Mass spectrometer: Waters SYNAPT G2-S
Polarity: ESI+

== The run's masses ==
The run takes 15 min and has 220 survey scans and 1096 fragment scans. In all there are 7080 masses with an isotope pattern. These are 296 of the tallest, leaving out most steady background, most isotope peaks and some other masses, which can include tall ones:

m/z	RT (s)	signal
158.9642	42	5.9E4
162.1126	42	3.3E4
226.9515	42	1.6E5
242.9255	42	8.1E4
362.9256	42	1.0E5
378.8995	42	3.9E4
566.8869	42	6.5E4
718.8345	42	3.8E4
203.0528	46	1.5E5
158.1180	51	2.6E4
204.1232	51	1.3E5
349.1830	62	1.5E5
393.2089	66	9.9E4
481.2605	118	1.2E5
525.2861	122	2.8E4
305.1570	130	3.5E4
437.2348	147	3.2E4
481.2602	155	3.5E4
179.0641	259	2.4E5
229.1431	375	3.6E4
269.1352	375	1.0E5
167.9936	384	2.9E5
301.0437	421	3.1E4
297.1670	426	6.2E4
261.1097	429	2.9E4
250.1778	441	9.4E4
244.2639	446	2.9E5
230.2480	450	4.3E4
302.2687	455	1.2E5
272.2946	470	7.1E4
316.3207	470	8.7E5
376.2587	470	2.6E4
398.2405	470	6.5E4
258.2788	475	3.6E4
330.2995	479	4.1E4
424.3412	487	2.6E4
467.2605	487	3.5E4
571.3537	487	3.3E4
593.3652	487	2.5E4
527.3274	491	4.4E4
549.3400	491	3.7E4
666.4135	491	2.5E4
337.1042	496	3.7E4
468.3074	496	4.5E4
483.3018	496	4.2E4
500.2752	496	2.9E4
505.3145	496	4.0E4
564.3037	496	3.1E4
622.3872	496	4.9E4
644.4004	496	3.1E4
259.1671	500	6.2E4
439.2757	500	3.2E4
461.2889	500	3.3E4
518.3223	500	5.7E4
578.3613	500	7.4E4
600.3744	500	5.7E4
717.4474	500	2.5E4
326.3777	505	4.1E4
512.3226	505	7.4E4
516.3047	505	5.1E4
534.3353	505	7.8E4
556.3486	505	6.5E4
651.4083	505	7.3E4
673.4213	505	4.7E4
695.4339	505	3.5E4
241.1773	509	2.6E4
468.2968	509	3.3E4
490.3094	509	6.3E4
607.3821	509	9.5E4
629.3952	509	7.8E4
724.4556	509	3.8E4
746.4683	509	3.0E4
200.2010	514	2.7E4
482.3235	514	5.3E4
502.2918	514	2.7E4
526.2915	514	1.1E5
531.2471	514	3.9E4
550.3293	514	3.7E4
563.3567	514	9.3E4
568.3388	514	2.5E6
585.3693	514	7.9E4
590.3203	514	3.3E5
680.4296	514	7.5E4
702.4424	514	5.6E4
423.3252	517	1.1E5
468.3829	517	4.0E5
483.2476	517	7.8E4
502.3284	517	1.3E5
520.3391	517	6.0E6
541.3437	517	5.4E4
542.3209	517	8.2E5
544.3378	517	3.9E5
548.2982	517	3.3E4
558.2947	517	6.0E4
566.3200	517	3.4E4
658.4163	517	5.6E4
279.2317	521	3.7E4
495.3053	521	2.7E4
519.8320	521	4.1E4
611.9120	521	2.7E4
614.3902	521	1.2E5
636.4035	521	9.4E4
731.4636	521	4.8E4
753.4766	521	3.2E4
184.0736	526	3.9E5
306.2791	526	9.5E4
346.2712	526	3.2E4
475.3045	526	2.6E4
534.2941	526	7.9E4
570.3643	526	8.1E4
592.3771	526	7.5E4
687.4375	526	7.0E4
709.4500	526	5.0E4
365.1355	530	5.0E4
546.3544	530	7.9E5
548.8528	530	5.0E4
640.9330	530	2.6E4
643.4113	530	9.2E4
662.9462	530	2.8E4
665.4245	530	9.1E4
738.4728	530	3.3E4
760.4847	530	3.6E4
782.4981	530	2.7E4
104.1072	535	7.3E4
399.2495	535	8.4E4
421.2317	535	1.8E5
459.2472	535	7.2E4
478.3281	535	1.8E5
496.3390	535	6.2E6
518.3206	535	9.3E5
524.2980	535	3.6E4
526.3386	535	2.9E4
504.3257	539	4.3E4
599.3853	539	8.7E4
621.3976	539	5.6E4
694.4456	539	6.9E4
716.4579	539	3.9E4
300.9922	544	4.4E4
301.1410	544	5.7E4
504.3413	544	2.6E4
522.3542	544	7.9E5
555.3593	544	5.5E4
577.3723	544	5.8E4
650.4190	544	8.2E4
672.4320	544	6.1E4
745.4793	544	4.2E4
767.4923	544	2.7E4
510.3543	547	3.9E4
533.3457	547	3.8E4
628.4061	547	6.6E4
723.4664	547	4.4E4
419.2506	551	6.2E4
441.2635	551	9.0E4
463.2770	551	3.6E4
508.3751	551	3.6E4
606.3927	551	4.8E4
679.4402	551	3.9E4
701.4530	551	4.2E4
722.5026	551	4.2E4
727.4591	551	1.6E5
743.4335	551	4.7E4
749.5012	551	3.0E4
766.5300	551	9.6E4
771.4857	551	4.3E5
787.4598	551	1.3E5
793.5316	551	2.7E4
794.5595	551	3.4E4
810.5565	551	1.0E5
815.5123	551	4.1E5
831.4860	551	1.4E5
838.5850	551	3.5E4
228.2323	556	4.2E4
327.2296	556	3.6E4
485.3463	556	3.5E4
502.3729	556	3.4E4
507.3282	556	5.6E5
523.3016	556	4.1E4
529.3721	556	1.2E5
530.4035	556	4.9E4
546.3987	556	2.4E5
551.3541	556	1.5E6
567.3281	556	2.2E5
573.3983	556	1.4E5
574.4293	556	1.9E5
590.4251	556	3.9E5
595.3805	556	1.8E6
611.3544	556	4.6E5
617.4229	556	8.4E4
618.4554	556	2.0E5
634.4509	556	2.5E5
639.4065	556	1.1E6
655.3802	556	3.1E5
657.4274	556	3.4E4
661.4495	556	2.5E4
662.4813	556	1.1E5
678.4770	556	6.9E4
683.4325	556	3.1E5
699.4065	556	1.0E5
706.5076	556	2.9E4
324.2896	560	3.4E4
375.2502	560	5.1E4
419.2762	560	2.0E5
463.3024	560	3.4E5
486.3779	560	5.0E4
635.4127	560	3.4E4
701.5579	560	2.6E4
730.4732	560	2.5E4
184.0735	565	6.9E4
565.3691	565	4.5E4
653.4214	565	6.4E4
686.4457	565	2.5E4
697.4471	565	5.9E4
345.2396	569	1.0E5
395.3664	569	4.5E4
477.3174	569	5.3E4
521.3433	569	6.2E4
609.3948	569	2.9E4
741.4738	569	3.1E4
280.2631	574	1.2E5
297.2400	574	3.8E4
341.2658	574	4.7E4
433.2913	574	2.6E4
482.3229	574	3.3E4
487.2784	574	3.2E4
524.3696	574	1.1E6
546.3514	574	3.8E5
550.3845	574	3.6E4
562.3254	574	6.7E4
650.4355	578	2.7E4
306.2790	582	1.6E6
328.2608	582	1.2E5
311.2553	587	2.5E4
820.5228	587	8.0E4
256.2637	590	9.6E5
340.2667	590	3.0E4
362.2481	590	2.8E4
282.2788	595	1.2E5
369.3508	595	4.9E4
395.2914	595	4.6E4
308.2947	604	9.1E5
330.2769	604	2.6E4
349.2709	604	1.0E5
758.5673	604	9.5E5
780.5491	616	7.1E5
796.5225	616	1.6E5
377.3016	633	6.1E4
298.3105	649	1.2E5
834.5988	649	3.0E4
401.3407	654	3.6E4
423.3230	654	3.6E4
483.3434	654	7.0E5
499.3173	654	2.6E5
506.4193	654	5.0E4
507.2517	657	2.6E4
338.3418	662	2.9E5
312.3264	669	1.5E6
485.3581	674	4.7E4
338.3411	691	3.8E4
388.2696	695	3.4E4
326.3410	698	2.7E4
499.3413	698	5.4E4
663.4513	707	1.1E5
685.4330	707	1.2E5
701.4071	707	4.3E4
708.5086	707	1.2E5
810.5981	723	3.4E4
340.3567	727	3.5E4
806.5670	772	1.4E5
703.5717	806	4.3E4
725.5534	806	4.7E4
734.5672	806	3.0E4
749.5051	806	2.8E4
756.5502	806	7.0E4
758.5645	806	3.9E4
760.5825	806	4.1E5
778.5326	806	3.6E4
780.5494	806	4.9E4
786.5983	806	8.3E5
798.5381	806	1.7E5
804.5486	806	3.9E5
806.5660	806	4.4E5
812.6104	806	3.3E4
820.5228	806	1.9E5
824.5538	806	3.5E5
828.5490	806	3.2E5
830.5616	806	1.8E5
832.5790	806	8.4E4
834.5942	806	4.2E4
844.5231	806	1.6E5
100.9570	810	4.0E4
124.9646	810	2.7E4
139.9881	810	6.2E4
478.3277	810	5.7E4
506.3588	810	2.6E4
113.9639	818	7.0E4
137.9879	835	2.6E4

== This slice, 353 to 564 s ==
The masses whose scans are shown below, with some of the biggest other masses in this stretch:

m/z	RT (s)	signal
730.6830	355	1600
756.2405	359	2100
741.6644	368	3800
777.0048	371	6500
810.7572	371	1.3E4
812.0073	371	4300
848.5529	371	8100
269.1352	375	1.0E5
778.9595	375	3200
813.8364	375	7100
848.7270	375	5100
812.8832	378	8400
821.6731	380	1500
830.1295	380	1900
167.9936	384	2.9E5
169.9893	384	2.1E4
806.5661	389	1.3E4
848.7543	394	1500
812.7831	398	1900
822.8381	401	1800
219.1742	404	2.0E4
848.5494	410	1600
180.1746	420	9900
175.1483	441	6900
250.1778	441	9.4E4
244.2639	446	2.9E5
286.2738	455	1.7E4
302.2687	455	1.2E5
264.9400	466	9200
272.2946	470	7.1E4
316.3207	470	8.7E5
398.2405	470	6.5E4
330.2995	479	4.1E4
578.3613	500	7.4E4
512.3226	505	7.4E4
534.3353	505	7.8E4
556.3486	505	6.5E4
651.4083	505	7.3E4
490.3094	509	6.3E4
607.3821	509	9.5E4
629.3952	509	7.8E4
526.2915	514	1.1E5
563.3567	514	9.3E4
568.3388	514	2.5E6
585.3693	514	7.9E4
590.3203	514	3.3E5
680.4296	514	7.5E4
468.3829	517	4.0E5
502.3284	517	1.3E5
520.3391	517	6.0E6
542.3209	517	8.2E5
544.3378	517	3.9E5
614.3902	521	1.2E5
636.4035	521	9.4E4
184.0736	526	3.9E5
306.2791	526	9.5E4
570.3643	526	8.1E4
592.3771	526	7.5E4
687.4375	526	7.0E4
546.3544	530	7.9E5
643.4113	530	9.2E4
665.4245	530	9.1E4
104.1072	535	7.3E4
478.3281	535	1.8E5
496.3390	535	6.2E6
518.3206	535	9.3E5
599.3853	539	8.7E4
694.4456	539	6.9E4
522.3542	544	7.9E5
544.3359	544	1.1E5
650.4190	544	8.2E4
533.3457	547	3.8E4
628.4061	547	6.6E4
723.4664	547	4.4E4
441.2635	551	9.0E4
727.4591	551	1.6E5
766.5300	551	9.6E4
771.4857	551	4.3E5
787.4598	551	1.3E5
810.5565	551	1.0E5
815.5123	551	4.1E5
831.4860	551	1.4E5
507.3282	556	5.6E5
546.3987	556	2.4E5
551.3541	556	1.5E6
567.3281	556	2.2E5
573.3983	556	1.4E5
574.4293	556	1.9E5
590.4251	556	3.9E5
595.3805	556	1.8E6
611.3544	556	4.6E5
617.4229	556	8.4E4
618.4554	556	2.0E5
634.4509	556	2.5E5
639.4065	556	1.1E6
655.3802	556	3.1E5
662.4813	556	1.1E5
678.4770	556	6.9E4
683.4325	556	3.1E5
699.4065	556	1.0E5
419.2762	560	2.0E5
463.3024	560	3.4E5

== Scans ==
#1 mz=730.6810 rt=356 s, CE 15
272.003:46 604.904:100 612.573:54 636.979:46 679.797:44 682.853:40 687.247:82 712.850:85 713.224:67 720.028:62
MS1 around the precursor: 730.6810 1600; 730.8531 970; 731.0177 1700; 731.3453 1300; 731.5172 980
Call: No confident match or formula. The spectrum may be mixed.

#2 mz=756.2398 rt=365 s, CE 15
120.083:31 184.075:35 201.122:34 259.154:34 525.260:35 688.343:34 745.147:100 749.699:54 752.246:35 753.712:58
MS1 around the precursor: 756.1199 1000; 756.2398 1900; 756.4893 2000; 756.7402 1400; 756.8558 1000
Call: No confident match or formula. The spectrum may be mixed.

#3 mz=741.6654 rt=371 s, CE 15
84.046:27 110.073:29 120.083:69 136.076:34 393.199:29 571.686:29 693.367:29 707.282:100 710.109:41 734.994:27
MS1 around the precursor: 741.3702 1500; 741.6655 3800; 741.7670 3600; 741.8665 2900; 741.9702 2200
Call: No annotation. The spectrum may be mixed.

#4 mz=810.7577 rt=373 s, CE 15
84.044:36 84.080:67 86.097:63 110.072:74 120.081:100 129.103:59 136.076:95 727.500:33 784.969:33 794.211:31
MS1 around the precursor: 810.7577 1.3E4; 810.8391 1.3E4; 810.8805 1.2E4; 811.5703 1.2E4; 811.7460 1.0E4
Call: Not annotated. The spectrum may be mixed.

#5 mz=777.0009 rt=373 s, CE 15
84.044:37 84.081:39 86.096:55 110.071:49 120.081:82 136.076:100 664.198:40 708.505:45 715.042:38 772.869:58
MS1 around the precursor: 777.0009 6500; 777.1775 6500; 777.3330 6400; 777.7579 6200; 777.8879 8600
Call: Not annotated. The spectrum may be mixed.

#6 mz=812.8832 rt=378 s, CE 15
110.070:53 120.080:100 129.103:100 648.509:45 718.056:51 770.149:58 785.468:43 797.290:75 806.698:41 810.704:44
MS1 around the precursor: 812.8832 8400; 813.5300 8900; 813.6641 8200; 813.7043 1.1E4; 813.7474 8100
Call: No annotation. The spectrum may be mixed.

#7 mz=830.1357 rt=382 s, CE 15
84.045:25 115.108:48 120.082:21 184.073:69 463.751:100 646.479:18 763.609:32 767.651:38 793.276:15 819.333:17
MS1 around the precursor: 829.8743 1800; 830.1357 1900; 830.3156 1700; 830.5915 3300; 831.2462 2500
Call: Unassigned. The spectrum may be mixed.

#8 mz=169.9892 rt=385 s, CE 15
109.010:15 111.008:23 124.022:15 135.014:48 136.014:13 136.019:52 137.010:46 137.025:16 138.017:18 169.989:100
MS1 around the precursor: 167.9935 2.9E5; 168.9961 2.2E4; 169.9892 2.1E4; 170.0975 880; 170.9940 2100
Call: Best ion formula, uncertain: C7H6NS2+. What was isolated is the M+2 isotope of that ion.

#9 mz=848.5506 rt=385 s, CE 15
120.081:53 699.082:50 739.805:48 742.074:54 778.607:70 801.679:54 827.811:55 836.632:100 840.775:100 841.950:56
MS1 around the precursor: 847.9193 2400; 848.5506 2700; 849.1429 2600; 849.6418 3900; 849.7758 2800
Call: Best ion formula, uncertain: C46H84KNO8P+. This ion alone may not settle the call. Some main peaks are unassigned, so the spectrum may be mixed. The spectrum may be mixed.

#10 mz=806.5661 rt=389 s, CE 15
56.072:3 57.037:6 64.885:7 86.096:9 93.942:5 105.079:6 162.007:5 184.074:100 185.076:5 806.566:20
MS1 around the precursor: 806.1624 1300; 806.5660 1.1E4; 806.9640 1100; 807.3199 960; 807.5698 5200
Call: C46H81NO8P+; most likely C46H80NO8P as [M+H]+. No structure assigned. Likely class: Glycerophospholipids. The spectrum may be mixed.
Peaks:
m/z 86.096 C5H12N+
m/z 184.074 C5H15NO4P+
m/z 806.566 precursor

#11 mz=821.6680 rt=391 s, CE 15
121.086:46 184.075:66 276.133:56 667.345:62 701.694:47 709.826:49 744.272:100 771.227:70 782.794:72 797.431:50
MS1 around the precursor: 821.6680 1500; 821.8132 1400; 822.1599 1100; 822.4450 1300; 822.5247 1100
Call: No annotation. The spectrum may be mixed.

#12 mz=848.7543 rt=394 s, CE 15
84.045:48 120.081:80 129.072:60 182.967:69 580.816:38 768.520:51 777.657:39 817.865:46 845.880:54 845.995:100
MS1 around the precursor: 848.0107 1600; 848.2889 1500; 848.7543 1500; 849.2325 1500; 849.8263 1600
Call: Not annotated. The spectrum may be mixed.

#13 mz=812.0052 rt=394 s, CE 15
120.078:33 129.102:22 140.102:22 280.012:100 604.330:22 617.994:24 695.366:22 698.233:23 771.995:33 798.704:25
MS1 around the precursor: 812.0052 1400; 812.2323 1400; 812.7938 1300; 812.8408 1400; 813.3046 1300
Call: No annotation. The spectrum may be mixed.

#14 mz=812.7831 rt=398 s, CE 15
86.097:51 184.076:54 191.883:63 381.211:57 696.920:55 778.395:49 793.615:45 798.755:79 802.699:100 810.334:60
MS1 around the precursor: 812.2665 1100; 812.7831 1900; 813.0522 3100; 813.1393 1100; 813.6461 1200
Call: Unassigned. The spectrum may be mixed.

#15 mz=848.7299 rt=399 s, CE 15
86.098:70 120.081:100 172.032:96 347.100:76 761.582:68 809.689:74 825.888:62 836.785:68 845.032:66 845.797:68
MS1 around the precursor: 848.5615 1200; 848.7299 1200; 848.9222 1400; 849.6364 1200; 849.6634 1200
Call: No confident match or formula. The spectrum may be mixed.

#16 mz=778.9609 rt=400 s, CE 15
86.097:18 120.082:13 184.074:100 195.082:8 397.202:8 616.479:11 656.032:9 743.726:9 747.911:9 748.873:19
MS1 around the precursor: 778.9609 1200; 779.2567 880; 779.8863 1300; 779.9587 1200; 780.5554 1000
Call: Not annotated. The spectrum may be mixed.

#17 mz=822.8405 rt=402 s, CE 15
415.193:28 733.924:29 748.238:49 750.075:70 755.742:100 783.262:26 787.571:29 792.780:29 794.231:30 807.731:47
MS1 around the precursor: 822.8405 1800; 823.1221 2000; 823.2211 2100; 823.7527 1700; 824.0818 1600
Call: Unknown. The spectrum may be mixed.

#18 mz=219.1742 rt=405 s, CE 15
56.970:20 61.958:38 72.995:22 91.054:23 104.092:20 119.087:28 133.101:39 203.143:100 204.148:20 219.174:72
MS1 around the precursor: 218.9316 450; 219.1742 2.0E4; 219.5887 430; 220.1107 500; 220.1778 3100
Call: Composition C15H23O+; not identified further.

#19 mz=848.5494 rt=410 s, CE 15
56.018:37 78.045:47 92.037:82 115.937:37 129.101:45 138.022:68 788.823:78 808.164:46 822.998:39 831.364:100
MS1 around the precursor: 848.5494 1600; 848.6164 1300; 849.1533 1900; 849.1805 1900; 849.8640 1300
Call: Unassigned. The spectrum may be mixed.

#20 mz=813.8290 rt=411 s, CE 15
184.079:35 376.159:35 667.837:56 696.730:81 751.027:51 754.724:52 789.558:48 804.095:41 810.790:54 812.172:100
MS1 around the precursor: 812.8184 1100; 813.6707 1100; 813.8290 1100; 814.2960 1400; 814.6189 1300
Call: Unknown. The spectrum may be mixed.

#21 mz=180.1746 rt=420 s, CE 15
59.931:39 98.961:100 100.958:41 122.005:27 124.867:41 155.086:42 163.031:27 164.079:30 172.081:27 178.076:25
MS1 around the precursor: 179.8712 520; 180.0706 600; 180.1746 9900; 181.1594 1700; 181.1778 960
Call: Best ion formula, uncertain: C12H22N+. Some main peaks are unassigned, so the spectrum may be mixed.

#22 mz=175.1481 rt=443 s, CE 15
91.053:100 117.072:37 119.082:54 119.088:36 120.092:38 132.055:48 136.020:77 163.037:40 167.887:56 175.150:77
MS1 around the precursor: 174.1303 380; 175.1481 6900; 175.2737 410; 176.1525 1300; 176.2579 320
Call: Unknown.

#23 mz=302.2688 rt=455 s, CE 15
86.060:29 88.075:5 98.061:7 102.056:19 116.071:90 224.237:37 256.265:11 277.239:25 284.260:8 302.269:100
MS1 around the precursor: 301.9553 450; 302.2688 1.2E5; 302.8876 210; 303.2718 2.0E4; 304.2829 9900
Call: Best ion formula, uncertain: C17H36NO3+.
Peaks:
m/z 86.060 C4H8NO+
m/z 88.075 C4H10NO+
m/z 102.056 C4H8NO2+
m/z 116.071 C5H10NO2+
m/z 224.237 C15H30N+
m/z 256.265 C16H34NO+
m/z 284.260 C17H34NO2+
m/z 302.269 precursor

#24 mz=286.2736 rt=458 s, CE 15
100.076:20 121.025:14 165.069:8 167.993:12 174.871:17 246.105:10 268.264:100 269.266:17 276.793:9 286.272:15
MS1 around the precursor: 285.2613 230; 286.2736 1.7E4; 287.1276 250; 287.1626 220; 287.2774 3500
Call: Composition C17H36NO2+; not identified further.
Peaks:
m/z 100.076 C5H10NO+
m/z 268.264 C17H34NO+
m/z 286.272 precursor

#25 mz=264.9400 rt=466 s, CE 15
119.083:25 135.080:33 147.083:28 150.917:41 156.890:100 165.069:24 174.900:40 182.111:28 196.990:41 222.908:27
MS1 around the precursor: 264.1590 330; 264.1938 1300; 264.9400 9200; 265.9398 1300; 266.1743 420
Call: Not annotated.

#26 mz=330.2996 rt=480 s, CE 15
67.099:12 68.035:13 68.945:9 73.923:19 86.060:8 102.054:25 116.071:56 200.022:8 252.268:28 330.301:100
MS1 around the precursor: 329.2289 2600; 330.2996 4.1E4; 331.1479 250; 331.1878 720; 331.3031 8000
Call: Best ion formula, uncertain: C19H40NO3+.

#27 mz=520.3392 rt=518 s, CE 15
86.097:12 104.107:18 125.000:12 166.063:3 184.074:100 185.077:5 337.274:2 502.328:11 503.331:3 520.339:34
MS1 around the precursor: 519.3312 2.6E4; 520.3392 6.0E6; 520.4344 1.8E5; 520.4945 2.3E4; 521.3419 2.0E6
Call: Lipid: LPC 18:2 (C26H50NO7P, [M+H]+). The chain is known only by its carbons and double bonds.
Peaks:
m/z 86.097 C5H12N+
m/z 104.107 C5H14NO+
m/z 125.000 C2H6O4P+
m/z 184.074 C5H15NO4P+
m/z 502.328 C26H49NO6P+
m/z 520.339 precursor

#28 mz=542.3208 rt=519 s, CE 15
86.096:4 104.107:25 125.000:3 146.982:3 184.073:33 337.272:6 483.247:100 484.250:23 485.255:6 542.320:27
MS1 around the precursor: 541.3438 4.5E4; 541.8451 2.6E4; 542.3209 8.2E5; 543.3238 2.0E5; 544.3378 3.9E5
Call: Comes out with scan 27, and the two masses fit one molecule, C26H50NO7P, as [M+H]+ there and [M+Na]+ here. That would make the ion C26H50NNaO7P+.
Peaks:
m/z 86.096 C5H12N+
m/z 104.107 C5H14NO+
m/z 483.247 C23H41NaO7P+
m/z 542.320 precursor

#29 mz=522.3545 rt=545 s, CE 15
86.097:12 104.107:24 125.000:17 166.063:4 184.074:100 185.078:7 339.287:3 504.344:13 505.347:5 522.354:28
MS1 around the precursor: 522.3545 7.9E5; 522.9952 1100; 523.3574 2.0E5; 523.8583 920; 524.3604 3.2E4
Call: Fragments are those of a lysophosphatidylcholine. Mass fits LPC 18:1, C26H52NO7P, as [M+H]+.
Peaks:
m/z 86.097 C5H12N+
m/z 104.107 C5H14NO+
m/z 125.000 C2H6O4P+
m/z 166.063 C5H13NO3P+
m/z 184.074 C5H15NO4P+
m/z 504.344 C26H51NO6P+
m/z 522.354 precursor

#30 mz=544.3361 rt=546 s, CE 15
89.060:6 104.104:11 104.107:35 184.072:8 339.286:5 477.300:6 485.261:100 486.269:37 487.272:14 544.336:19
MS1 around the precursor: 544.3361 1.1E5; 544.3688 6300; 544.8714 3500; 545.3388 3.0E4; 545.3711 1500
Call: Elutes with scan 29, and together they fit one molecule, C26H52NO7P, as [M+H]+ there and [M+Na]+ here. The ion is then C26H52NNaO7P+.
Peaks:
m/z 104.107 C5H14NO+
m/z 339.286 C19H40NaO3+
m/z 477.300 C24H46O7P+
m/z 485.261 C23H43NaO7P+
m/z 544.336 precursor

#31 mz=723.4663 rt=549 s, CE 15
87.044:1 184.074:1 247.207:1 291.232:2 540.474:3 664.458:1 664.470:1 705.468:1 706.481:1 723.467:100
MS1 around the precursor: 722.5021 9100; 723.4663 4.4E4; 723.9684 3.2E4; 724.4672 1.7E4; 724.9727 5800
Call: No annotation. The spectrum may be mixed.

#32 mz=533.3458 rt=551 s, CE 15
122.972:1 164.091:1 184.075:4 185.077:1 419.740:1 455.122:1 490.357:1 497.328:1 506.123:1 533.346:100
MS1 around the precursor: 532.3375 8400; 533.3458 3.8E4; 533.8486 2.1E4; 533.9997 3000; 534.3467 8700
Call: Losses from the precursor: 2 H2O to 497.328.

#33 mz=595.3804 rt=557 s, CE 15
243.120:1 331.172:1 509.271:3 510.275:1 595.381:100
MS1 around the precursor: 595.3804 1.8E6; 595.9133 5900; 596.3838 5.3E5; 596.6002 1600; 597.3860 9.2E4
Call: Best ion formula, uncertain: C31H56NaO9+.
Peaks:
m/z 243.120 C10H20NaO5+
m/z 331.172 C14H28NaO7+
m/z 509.271 C25H42NaO9+
m/z 595.381 precursor
Structure candidates for C31H56O9 [M+Na]+, most likely first:
CCCCCCC(C)(C)c1ccc(OCCOCCOCCOCCOCCOCCOCCOCCO)cc1, p=0.06
COCCOCCOCCOCCOCCOCCOCCOCCOc1ccc(C(C)(C)CC(C)(C)C)cc1 (in silico), p=0.04
not listed, p=0.90

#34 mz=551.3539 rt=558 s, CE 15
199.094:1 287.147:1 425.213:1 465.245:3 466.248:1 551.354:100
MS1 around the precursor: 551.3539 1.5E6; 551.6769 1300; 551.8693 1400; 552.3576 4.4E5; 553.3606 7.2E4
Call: Best ion formula, uncertain: C29H52NaO8+.
Peaks:
m/z 199.094 C8H16NaO4+
m/z 287.147 C12H24NaO6+
m/z 425.213 C20H34NaO8+
m/z 465.245 C23H38NaO8+
m/z 551.354 precursor

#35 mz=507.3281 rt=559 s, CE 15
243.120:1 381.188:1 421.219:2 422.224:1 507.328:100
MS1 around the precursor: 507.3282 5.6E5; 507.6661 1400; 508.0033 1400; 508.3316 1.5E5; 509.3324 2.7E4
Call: Best ion formula, uncertain: C27H48NaO7+.
Peaks:
m/z 243.120 C10H20NaO5+
m/z 381.188 C18H30NaO7+
m/z 421.219 C21H34NaO7+
m/z 507.328 precursor

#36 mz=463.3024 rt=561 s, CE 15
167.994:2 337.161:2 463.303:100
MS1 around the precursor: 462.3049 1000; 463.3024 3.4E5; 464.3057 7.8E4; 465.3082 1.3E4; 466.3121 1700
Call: Composition C25H44NaO6+; not identified further. This scan alone may not settle the call.

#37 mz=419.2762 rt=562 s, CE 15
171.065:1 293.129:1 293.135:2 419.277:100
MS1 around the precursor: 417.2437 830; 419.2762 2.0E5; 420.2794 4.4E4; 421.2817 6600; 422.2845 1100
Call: Best ion formula, uncertain: C23H40NaO5+.
Peaks:
m/z 171.065 C8H11O4+
m/z 293.135 C14H22NaO5+
m/z 419.277 precursor

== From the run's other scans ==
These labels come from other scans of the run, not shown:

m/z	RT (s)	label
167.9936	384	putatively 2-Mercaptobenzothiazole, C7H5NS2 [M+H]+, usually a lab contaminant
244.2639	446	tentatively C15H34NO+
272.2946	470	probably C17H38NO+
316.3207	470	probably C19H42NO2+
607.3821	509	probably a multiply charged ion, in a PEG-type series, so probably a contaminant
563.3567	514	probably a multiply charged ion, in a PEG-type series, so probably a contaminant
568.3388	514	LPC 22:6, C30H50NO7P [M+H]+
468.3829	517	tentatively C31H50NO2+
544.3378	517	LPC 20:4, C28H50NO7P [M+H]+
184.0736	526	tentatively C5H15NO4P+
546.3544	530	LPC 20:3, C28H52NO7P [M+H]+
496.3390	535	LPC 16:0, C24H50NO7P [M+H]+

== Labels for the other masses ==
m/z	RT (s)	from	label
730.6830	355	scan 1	unassigned
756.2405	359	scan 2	unassigned
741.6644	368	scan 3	unassigned
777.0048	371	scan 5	unassigned
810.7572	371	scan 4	unassigned
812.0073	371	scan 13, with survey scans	probably an isotope peak of 810.0134
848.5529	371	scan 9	tentatively C46H84KNO8P+ (the spectrum may be mixed)
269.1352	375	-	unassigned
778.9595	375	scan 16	unassigned
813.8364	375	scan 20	unassigned
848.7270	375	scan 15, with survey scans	probably an isotope peak of 847.7385
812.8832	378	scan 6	unassigned
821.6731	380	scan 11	unassigned
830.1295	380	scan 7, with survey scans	probably an isotope peak of 829.7897
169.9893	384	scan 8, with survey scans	probably an isotope peak of 167.9936
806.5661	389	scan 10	probably C46H80NO8P [M+H]+ (the spectrum may be mixed)
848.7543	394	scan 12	unassigned
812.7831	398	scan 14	unassigned
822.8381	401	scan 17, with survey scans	probably an isotope peak of 822.3402
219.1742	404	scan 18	probably C15H23O+
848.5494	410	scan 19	unassigned
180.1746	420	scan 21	tentatively C12H22N+ (the spectrum may be mixed)
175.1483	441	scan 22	unassigned
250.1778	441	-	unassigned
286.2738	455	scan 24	C17H36NO2+
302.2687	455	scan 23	tentatively C17H36NO3+
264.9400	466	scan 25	unassigned
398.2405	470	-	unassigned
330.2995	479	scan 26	tentatively C19H40NO3+
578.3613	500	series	probably an ethoxylated polymer, in a series 44.026 Da apart in neutral mass
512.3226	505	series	probably an ethoxylated polymer, in a series 44.026 Da apart in neutral mass
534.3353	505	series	probably an ethoxylated polymer, in a series 44.026 Da apart in neutral mass
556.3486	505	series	probably an ethoxylated polymer, in a series 44.026 Da apart in neutral mass
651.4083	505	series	probably an ethoxylated polymer, in a series 44.026 Da apart in neutral mass
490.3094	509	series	probably an ethoxylated polymer, in a series 44.026 Da apart in neutral mass
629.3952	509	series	probably an ethoxylated polymer, in a series 44.026 Da apart in neutral mass
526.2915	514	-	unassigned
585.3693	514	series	probably an ethoxylated polymer, in a series 44.026 Da apart in neutral mass
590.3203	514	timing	probably [M+Na]+ of the molecule that gives 568.3388 (LPC 22:6)
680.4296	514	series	probably an ethoxylated polymer, in a series 44.026 Da apart in neutral mass
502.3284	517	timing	probably [M+H-H2O]+ of the molecule that gives 520.3391 (LPC 18:2)
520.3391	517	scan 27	LPC 18:2, C26H50NO7P [M+H]+
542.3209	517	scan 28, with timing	probably [M+Na]+ of the molecule that gives 520.3391 (LPC 18:2)
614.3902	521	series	probably an ethoxylated polymer, in a series 44.026 Da apart in neutral mass
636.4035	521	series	probably an ethoxylated polymer, in a series 44.026 Da apart in neutral mass
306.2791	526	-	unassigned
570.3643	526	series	probably an ethoxylated polymer, in a series 44.026 Da apart in neutral mass
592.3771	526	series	probably an ethoxylated polymer, in a series 44.026 Da apart in neutral mass
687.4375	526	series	probably an ethoxylated polymer, in a series 44.026 Da apart in neutral mass
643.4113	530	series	probably an ethoxylated polymer, in a series 44.026 Da apart in neutral mass
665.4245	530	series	probably an ethoxylated polymer, in a series 44.026 Da apart in neutral mass
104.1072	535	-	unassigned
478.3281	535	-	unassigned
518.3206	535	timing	probably [M+Na]+ of the molecule that gives 496.3390 (LPC 16:0)
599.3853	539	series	probably an ethoxylated polymer, in a series 44.026 Da apart in neutral mass
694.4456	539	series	probably an ethoxylated polymer, in a series 44.026 Da apart in neutral mass
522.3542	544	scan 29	LPC 18:1, C26H52NO7P [M+H]+
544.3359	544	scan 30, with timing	probably [M+Na]+ of the molecule that gives 522.3542 (LPC 18:1)
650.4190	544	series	probably an ethoxylated polymer, in a series 44.026 Da apart in neutral mass
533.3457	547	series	probably an ethoxylated polymer, in a series 44.026 Da apart in neutral mass
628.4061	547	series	probably an ethoxylated polymer, in a series 44.026 Da apart in neutral mass
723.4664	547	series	probably an ethoxylated polymer, in a series 44.026 Da apart in neutral mass
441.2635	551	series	probably an ethoxylated polymer, in a series 44.026 Da apart in neutral mass
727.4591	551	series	probably an ethoxylated polymer, in a series 44.026 Da apart in neutral mass
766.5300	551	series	probably an ethoxylated polymer, in a series 44.026 Da apart in neutral mass
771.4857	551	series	probably an ethoxylated polymer, in a series 44.026 Da apart in neutral mass
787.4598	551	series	probably an ethoxylated polymer, in a series 44.026 Da apart in neutral mass
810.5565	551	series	probably an ethoxylated polymer, in a series 44.026 Da apart in neutral mass
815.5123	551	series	probably an ethoxylated polymer, in a series 44.026 Da apart in neutral mass
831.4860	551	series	probably an ethoxylated polymer, in a series 44.026 Da apart in neutral mass
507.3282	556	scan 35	tentatively C27H48NaO7+, in a PEG-type series, so probably a contaminant
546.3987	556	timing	probably [M+NH4]+ of the molecule that gives 551.3541 (tentatively C29H52O8), in a PEG-type series, so probably a contaminant
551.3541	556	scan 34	tentatively C29H52NaO8+, which with 546.3987 and 567.3281 fits [M+Na]+ of C29H52O8, in a PEG-type series, so probably a contaminant
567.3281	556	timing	probably [M+K]+ of the molecule that gives 551.3541 (tentatively C29H52O8), in a PEG-type series, so probably a contaminant
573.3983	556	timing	probably [M+H]+ of the molecule that gives 595.3805 (tentatively C31H56O9), in a PEG-type series, so probably a contaminant
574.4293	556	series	probably an ethoxylated polymer, in a series 44.026 Da apart in neutral mass
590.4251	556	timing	probably [M+NH4]+ of the molecule that gives 595.3805 (tentatively C31H56O9), in a PEG-type series, so probably a contaminant
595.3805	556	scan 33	tentatively C31H56NaO9+, which with 573.3983, 590.4251 and 611.3544 fits [M+Na]+ of C31H56O9, in a PEG-type series, so probably a contaminant
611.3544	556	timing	probably [M+K]+ of the molecule that gives 595.3805 (tentatively C31H56O9), in a PEG-type series, so probably a contaminant
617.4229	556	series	probably an ethoxylated polymer, in a series 44.026 Da apart in neutral mass
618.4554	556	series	probably an ethoxylated polymer, in a series 44.026 Da apart in neutral mass
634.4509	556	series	probably an ethoxylated polymer, in a series 44.026 Da apart in neutral mass
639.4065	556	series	probably an ethoxylated polymer, in a series 44.026 Da apart in neutral mass
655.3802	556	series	probably an ethoxylated polymer, in a series 44.026 Da apart in neutral mass
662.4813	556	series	probably an ethoxylated polymer, in a series 44.026 Da apart in neutral mass
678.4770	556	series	probably an ethoxylated polymer, in a series 44.026 Da apart in neutral mass
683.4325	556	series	probably an ethoxylated polymer, in a series 44.026 Da apart in neutral mass
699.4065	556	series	probably an ethoxylated polymer, in a series 44.026 Da apart in neutral mass
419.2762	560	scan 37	tentatively C23H40NaO5+, in a PEG-type series, so probably a contaminant
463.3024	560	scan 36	probably C25H44NaO6+, in a PEG-type series, so probably a contaminant

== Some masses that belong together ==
- At 514 s, 2 masses probably come from one molecule, LPC 22:6 (C30H50NO7P): 568.3388 [M+H]+ and 590.3203 [M+Na]+.
- At 517 s, 3 masses probably come from one molecule, LPC 18:2 (C26H50NO7P): 520.3391 [M+H]+, 542.3209 [M+Na]+ and 502.3284 [M+H-H2O]+.
- At 535 s, 2 masses probably come from one molecule, LPC 16:0 (C24H50NO7P): 496.3390 [M+H]+ and 518.3206 [M+Na]+.
- At 544 s, 2 masses probably come from one molecule, LPC 18:1 (C26H52NO7P): 522.3542 [M+H]+ and 544.3359 [M+Na]+.
- At 556 s, 4 masses probably come from one molecule, C31H56O9, in a PEG-type series, so probably a contaminant: 595.3805 [M+Na]+, 573.3983 [M+H]+, 590.4251 [M+NH4]+ and 611.3544 [M+K]+.
- At 556 s, 3 masses probably come from one molecule, C29H52O8, in a PEG-type series, so probably a contaminant: 551.3541 [M+Na]+, 546.3987 [M+NH4]+ and 567.3281 [M+K]+.